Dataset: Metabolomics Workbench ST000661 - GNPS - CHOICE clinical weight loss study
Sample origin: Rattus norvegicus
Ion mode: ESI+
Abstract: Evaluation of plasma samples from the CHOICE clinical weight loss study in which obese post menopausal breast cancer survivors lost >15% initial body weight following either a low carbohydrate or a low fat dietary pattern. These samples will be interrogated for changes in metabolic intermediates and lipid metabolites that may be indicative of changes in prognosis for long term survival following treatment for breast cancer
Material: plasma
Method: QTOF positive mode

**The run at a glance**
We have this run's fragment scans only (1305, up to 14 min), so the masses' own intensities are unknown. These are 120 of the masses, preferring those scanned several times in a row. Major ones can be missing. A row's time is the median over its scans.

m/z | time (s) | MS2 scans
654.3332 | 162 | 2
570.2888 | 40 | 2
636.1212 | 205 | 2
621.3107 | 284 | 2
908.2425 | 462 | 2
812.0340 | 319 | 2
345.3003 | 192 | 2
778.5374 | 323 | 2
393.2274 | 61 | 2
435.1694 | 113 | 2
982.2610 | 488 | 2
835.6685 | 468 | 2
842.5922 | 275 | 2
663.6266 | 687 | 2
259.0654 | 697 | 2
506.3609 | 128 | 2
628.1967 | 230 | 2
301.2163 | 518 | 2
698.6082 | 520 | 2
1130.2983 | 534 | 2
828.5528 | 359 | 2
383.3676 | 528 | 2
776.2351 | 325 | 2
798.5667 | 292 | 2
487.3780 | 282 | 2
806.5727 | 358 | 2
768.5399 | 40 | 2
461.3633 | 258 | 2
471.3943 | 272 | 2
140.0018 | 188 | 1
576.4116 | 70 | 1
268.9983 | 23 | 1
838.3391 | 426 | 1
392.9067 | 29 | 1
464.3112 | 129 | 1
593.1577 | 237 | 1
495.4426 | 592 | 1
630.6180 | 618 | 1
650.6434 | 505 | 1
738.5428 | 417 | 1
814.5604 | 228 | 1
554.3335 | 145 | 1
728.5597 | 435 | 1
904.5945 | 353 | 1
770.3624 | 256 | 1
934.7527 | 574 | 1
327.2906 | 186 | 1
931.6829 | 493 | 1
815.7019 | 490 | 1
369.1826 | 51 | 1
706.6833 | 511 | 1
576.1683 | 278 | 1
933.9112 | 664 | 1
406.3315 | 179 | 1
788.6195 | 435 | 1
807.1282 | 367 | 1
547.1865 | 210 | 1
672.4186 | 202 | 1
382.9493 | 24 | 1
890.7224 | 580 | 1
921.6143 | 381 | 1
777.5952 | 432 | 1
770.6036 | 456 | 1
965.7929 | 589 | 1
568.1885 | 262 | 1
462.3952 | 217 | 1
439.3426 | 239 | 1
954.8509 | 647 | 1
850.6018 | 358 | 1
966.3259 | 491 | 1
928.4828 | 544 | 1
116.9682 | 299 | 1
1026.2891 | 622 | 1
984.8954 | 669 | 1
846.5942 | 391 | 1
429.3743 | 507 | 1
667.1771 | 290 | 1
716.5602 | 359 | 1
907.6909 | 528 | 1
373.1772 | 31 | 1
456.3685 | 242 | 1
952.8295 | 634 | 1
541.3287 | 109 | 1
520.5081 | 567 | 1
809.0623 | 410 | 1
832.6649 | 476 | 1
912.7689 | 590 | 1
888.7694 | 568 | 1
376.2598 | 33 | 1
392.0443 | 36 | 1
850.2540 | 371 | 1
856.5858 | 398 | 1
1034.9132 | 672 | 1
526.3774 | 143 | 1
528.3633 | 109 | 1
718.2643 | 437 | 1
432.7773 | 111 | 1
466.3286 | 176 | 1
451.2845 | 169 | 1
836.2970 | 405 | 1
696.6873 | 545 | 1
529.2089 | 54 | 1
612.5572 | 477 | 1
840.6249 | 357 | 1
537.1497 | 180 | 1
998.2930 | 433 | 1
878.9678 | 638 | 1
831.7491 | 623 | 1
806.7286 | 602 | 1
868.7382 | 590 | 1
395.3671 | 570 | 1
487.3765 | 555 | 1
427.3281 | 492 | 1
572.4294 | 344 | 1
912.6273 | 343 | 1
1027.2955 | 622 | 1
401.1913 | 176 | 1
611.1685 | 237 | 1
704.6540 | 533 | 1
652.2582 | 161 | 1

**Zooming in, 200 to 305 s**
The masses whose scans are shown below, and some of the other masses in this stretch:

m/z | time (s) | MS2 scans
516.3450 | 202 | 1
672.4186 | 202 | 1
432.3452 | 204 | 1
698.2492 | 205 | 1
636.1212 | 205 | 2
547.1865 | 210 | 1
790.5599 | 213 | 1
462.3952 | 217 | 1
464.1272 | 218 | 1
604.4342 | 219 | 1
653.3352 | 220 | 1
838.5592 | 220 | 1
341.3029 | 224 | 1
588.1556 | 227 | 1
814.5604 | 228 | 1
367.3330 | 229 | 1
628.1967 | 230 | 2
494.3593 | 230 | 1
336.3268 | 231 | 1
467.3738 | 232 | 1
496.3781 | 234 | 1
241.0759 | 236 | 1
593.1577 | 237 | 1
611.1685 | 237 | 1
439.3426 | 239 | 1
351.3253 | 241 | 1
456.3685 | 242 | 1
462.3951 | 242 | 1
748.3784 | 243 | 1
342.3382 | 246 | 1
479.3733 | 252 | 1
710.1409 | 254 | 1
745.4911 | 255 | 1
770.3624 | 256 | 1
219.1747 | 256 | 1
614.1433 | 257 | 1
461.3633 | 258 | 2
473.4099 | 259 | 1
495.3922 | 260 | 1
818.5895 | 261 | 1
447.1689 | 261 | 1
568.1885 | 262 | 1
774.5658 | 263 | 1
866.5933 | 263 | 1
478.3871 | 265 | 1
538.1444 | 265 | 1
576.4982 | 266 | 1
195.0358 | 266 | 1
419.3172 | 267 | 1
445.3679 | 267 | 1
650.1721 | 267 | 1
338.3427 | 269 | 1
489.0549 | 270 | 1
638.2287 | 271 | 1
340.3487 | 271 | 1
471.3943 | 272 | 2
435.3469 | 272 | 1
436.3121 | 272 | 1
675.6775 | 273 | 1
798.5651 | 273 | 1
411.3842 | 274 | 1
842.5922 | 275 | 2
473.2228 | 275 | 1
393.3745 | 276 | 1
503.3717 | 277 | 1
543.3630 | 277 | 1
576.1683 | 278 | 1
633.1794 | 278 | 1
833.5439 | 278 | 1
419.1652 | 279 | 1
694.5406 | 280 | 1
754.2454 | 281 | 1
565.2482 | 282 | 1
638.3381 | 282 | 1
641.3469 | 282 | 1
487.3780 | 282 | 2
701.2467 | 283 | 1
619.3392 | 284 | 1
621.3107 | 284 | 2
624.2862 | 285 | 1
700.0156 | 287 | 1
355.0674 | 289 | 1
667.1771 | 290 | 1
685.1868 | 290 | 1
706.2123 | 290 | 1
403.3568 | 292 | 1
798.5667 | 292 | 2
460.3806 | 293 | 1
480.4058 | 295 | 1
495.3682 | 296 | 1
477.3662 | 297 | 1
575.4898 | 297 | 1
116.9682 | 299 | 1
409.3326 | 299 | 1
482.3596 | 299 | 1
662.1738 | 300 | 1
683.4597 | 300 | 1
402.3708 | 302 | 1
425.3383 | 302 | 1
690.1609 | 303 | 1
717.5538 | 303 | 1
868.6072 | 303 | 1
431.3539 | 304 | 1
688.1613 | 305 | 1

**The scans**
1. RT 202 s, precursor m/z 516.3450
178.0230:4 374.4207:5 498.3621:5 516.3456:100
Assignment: The ion is C29H51KNO4+. This ion alone may not settle the call.

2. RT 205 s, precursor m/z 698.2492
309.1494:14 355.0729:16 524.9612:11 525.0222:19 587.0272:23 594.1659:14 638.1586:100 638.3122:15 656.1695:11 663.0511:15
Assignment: Tentative composition C26H45NNaO19+. Some main peaks are unassigned, so the spectrum may be mixed.

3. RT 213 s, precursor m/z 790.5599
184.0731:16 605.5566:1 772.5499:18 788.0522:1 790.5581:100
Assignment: The ion is C42H81NO10P+. Confidence 0.91. Likely class: Glycerophospholipids.
Peak assignments: 790.5581 = C42H81NO10P+ precursor | 772.5499 = C42H79NO9P+ loss of H2O | 184.0731 = C5H15NO4P+

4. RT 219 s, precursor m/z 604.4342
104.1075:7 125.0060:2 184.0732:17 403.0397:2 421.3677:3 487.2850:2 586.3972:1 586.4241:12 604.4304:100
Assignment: lysophosphatidylcholine; LPC 24:2; C32H62NO7P; [M+H]+. The chain is known only by its carbons and double bonds.
Peak assignments: 604.4304 = C32H63NO7P+ precursor | 586.4241 = C32H61NO6P+ loss of H2O | 421.3677 = C27H49O3+ loss of C5H14NO4P | 184.0732 = C5H15NO4P+ | 104.1075 = C5H14NO+

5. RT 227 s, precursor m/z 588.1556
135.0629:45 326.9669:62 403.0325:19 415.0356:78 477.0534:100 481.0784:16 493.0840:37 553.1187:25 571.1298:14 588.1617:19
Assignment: Neutral losses: NH3 to 571.1298, H2O + NH3 to 553.1187.

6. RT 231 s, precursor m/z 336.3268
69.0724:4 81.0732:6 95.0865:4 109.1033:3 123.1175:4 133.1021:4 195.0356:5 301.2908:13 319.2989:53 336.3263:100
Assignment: Tentative composition C22H42NO+. Confidence 0.81.
Peak assignments: 336.3263 = C22H42NO+ precursor | 319.2989 = C22H39O+ loss of NH3 | 301.2908 = C22H37+ loss of H2O + NH3 | 133.1021 = C10H13+ | 123.1175 = C9H15+ | 95.0865 = C7H11+

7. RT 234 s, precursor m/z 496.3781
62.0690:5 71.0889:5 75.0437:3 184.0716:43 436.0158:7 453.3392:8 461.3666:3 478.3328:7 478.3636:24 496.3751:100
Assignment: Tentative composition C25H55NO6P+. This spectrum alone may not be enough to confirm it.

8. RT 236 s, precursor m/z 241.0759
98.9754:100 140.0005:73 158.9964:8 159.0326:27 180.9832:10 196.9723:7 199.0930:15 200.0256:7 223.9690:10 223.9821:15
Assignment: Likely metal adduct ion. Confidence 0.86.

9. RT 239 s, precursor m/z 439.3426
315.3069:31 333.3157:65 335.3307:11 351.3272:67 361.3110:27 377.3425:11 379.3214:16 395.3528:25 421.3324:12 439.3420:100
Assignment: The ion is C26H47O5+. Confidence 0.93.
Peak assignments: 439.3420 = C26H47O5+ precursor | 421.3324 = C26H45O4+ loss of H2O | 395.3528 = C25H47O3+ loss of CO2 | 379.3214 = C24H43O3+ loss of C2H4O2 | 377.3425 = C25H45O2+ loss of CH2O3 | 361.3110 = C24H41O2+ loss of C2H6O3 | 351.3272 = C23H43O2+ loss of C3H4O3 | 335.3307 = C23H43O+ loss of C3H4O4 | 333.3157 = C23H41O+ loss of C3H6O4 | 315.3069 = C23H39+ loss of C3H8O5

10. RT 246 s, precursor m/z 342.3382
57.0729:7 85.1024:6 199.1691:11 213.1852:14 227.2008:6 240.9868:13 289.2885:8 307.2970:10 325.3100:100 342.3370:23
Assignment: The ion is C21H44NO2+. Confidence 0.99.
Ranked candidates for C21H40O2 [M+NH4]+: 10-[(1R,2S)-2-octylcyclopropyl]decanoic acid, CCCCCCCCC1CC1CCCCCCCCCC(=O)O 10% | other 90%
Peak assignments: 342.3370 = C21H44NO2+ precursor | 325.3100 = C21H41O2+ loss of NH3 | 289.2885 = C21H37+ loss of 2 H2O + NH3 | 227.2008 = C14H27O2+ loss of C7H17N | 213.1852 = C13H25O2+ loss of C8H19N | 199.1691 = C12H23O2+ loss of C9H21N

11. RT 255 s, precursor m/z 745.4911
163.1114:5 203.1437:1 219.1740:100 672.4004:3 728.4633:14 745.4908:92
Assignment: [M+NH4]+ of C44H61N3O6; best candidate, uncertain: CC(C)(C)c1cc(Cn2c(=O)n(Cc3cc(C(C)(C)C)c(O)c(C(C)(C)C)c3)c(=O)n(Cc3cc(C(C)(C)C)c(O)c(C(C)(C)C)c3)c2=O)ccc1O. Confidence 0.67. Likely class: Benzene and substituted derivatives.
Ranked candidates for C44H61N3O6 [M+NH4]+: CC(C)(C)c1cc(Cn2c(=O)n(Cc3cc(C(C)(C)C)c(O)c(C(C)(C)C)c3)c(=O)n(Cc3cc(C(C)(C)C)c(O)c(C(C)(C)C)c3)c2=O)ccc1O 67% | other 33%
Peak assignments: 745.4908 = C44H65N4O6+ precursor | 728.4633 = C44H62N3O6+ loss of NH3 | 219.1740 = C15H23O+ | 163.1114 = C11H15O+

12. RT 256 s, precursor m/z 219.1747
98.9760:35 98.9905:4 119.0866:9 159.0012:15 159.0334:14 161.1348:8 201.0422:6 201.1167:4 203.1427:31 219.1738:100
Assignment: The ion is C15H23O+. A better scan would help confirm this.

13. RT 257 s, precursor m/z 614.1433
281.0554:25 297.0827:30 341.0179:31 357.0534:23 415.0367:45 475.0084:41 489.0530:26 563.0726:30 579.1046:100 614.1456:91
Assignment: Neutral losses: H2O + NH3 to 579.1046.

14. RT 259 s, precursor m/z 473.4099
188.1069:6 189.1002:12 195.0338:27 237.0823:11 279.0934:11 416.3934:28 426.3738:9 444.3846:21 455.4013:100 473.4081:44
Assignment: C30H53N2O2+; most likely C30H52N2O2 as [M+H]+. No structure assigned. Confidence 0.72.
Peak assignments: 473.4081 = C30H53N2O2+ precursor | 455.4013 = C30H51N2O+ loss of H2O | 444.3846 = C29H50NO2+ loss of CH3N | 426.3738 = C29H48NO+ loss of CH5NO | 188.1069 = C12H14NO+

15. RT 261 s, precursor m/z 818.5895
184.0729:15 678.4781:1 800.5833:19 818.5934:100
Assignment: C44H85NO10P+; most likely C44H84NO10P as [M+H]+. No structure assigned. Confidence 0.80. Likely class: Glycerophospholipids.
Peak assignments: 818.5934 = C44H85NO10P+ precursor | 800.5833 = C44H83NO9P+ loss of H2O | 184.0729 = C5H15NO4P+

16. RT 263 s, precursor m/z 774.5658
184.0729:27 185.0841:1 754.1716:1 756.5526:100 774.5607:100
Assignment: Tentatively the lipid PS O-36:2 (C42H80NO9P, [M+H]+). Confidence 0.64.
Peak assignments: 774.5607 = C42H81NO9P+ precursor | 756.5526 = C42H79NO8P+ loss of H2O | 184.0729 = C5H15NO4P+

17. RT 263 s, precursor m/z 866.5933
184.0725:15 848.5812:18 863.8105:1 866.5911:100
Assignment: Probably PC 40:6;O2, C48H84NO10P, as [M+H]+. Confidence 0.82.
Peak assignments: 866.5911 = C48H85NO10P+ precursor | 848.5812 = C48H83NO9P+ loss of H2O | 184.0725 = C5H15NO4P+

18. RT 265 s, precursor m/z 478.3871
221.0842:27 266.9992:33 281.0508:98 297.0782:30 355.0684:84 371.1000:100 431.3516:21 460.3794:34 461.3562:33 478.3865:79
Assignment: Unknown.

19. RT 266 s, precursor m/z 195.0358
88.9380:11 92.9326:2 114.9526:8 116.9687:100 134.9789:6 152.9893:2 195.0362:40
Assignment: Likely inorganic or metal-containing ion. Confidence 0.80.

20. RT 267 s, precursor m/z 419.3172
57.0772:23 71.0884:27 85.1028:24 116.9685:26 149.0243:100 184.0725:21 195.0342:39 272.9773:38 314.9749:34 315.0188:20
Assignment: The ion is C26H43O4+.

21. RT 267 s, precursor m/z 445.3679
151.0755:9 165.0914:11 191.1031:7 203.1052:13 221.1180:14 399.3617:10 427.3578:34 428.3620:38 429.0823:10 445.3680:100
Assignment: The ion is C29H49O3+. A better scan would help confirm this. Confidence 0.95.
Peak assignments: 445.3680 = C29H49O3+ precursor | 427.3578 = C29H47O2+ loss of H2O | 399.3617 = C28H47O+ loss of CH2O2 | 221.1180 = C13H17O3+ | 165.0914 = C10H13O2+ | 151.0755 = C9H11O2+

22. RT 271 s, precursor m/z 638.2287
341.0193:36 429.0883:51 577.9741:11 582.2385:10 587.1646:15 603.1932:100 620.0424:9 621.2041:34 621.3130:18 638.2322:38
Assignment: Likely siloxane background ion. Confidence 0.95.

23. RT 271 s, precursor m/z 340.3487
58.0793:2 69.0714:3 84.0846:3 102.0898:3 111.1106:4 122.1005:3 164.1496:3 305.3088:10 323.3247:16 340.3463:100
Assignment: Tentative composition C22H44NO+. What was isolated is the M+2 isotope of that ion.

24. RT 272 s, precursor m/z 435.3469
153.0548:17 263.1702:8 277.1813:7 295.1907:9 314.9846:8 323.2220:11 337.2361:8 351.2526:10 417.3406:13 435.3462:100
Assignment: The ion is C27H47O4+.

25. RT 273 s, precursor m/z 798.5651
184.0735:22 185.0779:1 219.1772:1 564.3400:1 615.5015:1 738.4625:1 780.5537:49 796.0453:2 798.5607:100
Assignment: Tentative composition C44H81NO9P+. A better scan would help confirm this. Confidence 0.65.
Peak assignments: 798.5607 = C44H81NO9P+ precursor | 780.5537 = C44H79NO8P+ loss of H2O | 184.0735 = C5H15NO4P+

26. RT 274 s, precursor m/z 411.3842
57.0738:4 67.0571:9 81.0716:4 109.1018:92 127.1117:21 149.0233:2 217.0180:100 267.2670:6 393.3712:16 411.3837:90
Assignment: Tentative composition C26H51O3+. Confidence 0.58.
Peak assignments: 411.3837 = C26H51O3+ precursor | 393.3712 = C26H49O2+ loss of H2O | 267.2670 = C18H35O+ loss of C8H16O2 | 127.1117 = C8H15O+ | 109.1018 = C8H13+

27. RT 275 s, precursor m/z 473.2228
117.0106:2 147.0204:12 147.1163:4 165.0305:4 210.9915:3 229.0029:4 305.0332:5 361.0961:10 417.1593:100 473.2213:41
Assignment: Neutral losses: C4H8 to 417.1593. Tentative formulas, best first: C23H39O6P2+, score 0.23.

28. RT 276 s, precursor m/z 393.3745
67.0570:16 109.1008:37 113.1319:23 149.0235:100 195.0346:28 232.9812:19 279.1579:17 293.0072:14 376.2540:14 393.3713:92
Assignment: Tentative composition C26H49O2+. A better scan would help confirm this.

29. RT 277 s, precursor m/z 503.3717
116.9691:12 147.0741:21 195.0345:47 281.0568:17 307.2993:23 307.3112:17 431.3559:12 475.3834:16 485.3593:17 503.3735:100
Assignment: Tentative composition C31H51O5+. A better scan would help confirm this.

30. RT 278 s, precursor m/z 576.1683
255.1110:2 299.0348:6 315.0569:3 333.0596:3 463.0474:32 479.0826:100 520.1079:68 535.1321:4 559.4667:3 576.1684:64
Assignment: Neutral losses: C4H8 to 520.1079. Tentative formulas, best first: C25H31NNaO13+, score 0.15.

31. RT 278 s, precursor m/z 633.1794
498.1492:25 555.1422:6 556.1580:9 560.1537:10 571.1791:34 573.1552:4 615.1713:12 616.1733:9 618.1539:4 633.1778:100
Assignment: Neutral losses: H2O to 615.1713, C2H4O2 to 573.1552.

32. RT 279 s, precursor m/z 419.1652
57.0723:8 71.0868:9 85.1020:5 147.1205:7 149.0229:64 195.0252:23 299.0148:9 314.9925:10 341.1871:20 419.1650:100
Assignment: Fragments with one fitting formula: 85.1020 C6H13+. Tentative formulas, best first: C21H27N2O5S+, score 0.08.

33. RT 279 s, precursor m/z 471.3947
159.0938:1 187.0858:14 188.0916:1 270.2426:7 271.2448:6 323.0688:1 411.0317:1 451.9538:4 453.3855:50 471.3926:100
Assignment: Tentative composition C30H51N2O2+. Confidence 0.53.
Peak assignments: 471.3926 = C30H51N2O2+ precursor | 453.3855 = C30H49N2O+ loss of H2O | 270.2426 = C16H32NO2+ | 187.0858 = C11H11N2O+

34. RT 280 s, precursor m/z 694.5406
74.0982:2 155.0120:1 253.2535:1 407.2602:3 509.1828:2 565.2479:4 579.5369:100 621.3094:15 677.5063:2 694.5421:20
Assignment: Tentative formulas, best first: C44H72NO5+, score 0.19.

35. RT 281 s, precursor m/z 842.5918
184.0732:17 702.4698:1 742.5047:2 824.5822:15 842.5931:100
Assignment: Tentative composition C46H85NO10P+. A better scan would help confirm this. Confidence 0.70.
Peak assignments: 842.5931 = C46H85NO10P+ precursor | 824.5822 = C46H83NO9P+ loss of H2O | 742.5047 = C40H73NO9P+ loss of C6H12O | 702.4698 = C37H69NO9P+ loss of C9H16O | 184.0732 = C5H15NO4P+

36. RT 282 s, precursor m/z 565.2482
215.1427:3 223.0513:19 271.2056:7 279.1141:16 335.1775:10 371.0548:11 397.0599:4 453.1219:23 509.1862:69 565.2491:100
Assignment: Tentative composition C29H43O7P2+. Confidence 0.58.
Peak assignments: 565.2491 = C29H43O7P2+ precursor | 509.1862 = C25H35O7P2+ loss of C4H8 | 453.1219 = C21H27O7P2+ loss of C8H16 | 397.0599 = C17H19O7P2+ loss of C12H24 | 335.1775 = C19H28O3P+ | 271.2056 = C19H27O+ | 223.0513 = C11H12O3P+ | 215.1427 = C15H19O+

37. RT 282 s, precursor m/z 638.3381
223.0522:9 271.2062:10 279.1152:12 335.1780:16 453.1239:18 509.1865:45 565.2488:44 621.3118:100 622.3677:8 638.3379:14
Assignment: Tentative composition C33H54NO7P2+. Confidence 0.59.
Ranked candidates for C33H50O7P2 [M+NH4]+: CC(C)(C)c1ccc(OP2OCC3(CO2)COP(=O)(Oc2ccc(C(C)(C)C)cc2C(C)(C)C)OC3)c(C(C)(C)C)c1 39% | other 61%
Peak assignments: 638.3379 = C33H54NO7P2+ precursor | 621.3118 = C33H51O7P2+ loss of NH3 | 565.2488 = C29H43O7P2+ loss of C4H11N | 509.1865 = C25H35O7P2+ loss of C8H19N | 453.1239 = C21H27O7P2+ loss of C12H27N | 279.1152 = C15H20O3P+ | 271.2062 = C19H27O+ | 223.0522 = C11H12O3P+

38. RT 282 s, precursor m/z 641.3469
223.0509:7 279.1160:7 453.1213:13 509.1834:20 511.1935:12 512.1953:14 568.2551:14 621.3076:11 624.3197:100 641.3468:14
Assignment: Neutral losses: NH3 to 624.3197. Tentative formulas, best first: C35H49N2O9+, score 0.08.

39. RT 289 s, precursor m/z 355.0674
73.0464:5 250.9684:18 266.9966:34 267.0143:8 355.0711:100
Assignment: Likely siloxane background ion. Confidence 0.95.

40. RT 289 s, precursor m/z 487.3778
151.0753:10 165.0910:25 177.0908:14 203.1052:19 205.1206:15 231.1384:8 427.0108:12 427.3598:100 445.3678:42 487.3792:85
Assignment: The ion is C31H51O4+. Confidence 1.00. Likely class: Prenol lipids.
Peak assignments: 487.3792 = C31H51O4+ precursor | 445.3678 = C29H49O3+ loss of C2H2O | 427.3598 = C29H47O2+ loss of C2H4O2 | 231.1384 = C15H19O2+ | 177.0908 = C11H13O2+ | 165.0910 = C10H13O2+ | 151.0753 = C9H11O2+

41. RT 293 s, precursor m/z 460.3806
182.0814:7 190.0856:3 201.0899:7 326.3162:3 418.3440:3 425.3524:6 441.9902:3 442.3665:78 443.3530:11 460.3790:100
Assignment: The ion is C29H50NO3+. Confidence 0.99.
Peak assignments: 460.3790 = C29H50NO3+ precursor | 443.3530 = C29H47O3+ loss of NH3 | 442.3665 = C29H48NO2+ loss of H2O | 201.0899 = C13H13O2+ | 190.0856 = C11H12NO2+ | 182.0814 = C9H12NO3+

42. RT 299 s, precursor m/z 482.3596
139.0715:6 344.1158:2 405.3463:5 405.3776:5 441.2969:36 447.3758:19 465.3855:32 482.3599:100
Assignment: Tentative composition C29H49NNaO3+. This ion alone may not settle the call.

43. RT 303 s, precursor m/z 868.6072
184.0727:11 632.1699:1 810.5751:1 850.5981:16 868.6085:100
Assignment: Tentative composition C48H87NO10P+. Confidence 0.90. Likely class: Glycerophospholipids.
Peak assignments: 868.6085 = C48H87NO10P+ precursor | 850.5981 = C48H85NO9P+ loss of H2O | 184.0727 = C5H15NO4P+

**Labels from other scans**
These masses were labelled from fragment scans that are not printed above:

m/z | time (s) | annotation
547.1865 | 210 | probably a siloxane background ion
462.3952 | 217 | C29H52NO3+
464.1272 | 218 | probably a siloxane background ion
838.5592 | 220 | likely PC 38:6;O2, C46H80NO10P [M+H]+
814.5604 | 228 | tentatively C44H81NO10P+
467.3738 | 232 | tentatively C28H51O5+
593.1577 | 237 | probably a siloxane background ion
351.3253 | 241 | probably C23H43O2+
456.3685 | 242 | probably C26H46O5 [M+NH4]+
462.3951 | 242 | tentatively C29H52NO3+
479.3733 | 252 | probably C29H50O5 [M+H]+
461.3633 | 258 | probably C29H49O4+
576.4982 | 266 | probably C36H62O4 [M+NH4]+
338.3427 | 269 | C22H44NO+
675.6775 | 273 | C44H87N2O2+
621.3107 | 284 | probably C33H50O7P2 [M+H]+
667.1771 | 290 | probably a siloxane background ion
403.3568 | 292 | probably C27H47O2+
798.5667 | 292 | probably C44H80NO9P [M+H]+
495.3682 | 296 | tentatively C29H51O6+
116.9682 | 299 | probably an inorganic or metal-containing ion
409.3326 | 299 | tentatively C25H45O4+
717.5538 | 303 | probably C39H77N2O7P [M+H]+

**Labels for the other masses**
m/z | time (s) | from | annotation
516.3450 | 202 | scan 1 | probably C29H51KNO4+
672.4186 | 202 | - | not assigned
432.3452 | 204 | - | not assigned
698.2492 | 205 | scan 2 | tentatively C26H45NNaO19+ (the spectrum may be mixed)
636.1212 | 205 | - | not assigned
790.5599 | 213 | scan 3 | C42H81NO10P+
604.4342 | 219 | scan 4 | LPC 24:2, C32H62NO7P [M+H]+
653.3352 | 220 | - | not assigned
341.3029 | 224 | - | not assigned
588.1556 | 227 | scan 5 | not assigned
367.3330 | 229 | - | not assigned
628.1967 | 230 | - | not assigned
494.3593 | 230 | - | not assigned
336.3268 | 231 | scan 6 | tentatively C22H42NO+
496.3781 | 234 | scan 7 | tentatively C25H55NO6P+
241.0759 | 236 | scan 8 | probably a metal adduct ion
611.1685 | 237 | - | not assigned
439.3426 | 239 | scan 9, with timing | probably [M+H]+ of the molecule that gives 456.3685 (C26H46O5)
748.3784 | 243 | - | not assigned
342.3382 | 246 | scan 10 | C21H44NO2+
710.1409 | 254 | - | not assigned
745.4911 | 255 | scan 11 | tentatively CC(C)(C)c1cc(Cn2c(=O)n(Cc3cc(C(C)(C)C)c(O)c(C(C)(C)C)c3)c(=O)n(Cc3cc(C(C)(C)C)c(O)c(C(C)(C)C)c3)c2=O)ccc1O, C44H61N3O6 [M+NH4]+, usually a lab contaminant
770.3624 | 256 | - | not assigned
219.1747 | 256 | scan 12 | probably C15H23O+
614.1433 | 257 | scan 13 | not assigned
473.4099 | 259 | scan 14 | probably C30H52N2O2 [M+H]+
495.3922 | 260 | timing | probably [M+Na]+ of the molecule that gives 473.4099 (C30H52N2O2)
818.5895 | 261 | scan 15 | probably C44H84NO10P [M+H]+
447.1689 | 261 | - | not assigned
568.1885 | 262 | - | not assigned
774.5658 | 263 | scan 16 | tentatively PS O-36:2, C42H80NO9P [M+H]+
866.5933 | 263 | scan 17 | likely PC 40:6;O2, C48H84NO10P [M+H]+
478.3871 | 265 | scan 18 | not assigned
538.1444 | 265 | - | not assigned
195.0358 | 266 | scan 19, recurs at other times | probably an inorganic or metal-containing ion (perhaps background, or a peak's tail)
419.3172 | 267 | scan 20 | probably C26H43O4+
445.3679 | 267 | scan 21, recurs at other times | probably C29H49O3+ (perhaps background, or a peak's tail)
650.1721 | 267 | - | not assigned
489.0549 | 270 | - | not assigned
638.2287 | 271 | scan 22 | probably a siloxane background ion
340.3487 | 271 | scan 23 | perhaps an isotope peak of C22H44NO+
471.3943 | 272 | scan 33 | tentatively C30H51N2O2+
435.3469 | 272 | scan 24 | probably C27H47O4+
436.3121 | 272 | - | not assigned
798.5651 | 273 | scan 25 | tentatively C44H81NO9P+
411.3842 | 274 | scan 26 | tentatively C26H51O3+
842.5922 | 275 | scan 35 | tentatively C46H85NO10P+
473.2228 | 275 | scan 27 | not assigned
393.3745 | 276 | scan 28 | tentatively C26H49O2+
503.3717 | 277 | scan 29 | tentatively C31H51O5+
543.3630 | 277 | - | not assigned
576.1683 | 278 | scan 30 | not assigned
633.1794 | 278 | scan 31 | not assigned
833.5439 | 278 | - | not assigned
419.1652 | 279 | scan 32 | not assigned
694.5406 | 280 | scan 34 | not assigned
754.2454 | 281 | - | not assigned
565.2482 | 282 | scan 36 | tentatively C29H43O7P2+
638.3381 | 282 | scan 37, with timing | probably [M+NH4]+ of the molecule that gives 621.3107 (C33H50O7P2)
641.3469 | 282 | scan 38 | not assigned
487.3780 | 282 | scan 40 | C31H51O4+
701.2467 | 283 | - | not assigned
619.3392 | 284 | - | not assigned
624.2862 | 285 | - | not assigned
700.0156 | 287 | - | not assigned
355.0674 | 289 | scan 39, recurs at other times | probably a siloxane background ion (perhaps background, or a peak's tail)
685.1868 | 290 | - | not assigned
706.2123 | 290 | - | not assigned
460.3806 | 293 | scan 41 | C29H50NO3+
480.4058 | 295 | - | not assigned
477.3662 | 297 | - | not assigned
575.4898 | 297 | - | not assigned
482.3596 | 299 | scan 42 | tentatively C29H49NNaO3+
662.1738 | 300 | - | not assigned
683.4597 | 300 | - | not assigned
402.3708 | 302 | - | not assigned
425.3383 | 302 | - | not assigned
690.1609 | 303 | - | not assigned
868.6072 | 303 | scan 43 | tentatively C48H87NO10P+
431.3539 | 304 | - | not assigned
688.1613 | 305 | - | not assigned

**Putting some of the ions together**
- At 242 s, 2 masses probably come from one molecule, C26H46O5: 456.3685 [M+NH4]+ and 439.3426 [M+H]+.
- At 259 s, 2 masses probably come from one molecule, C30H52N2O2: 473.4099 [M+H]+ and 495.3922 [M+Na]+.
- At 284 s, 2 masses probably come from one molecule, C33H50O7P2: 621.3107 [M+H]+ and 638.3381 [M+NH4]+.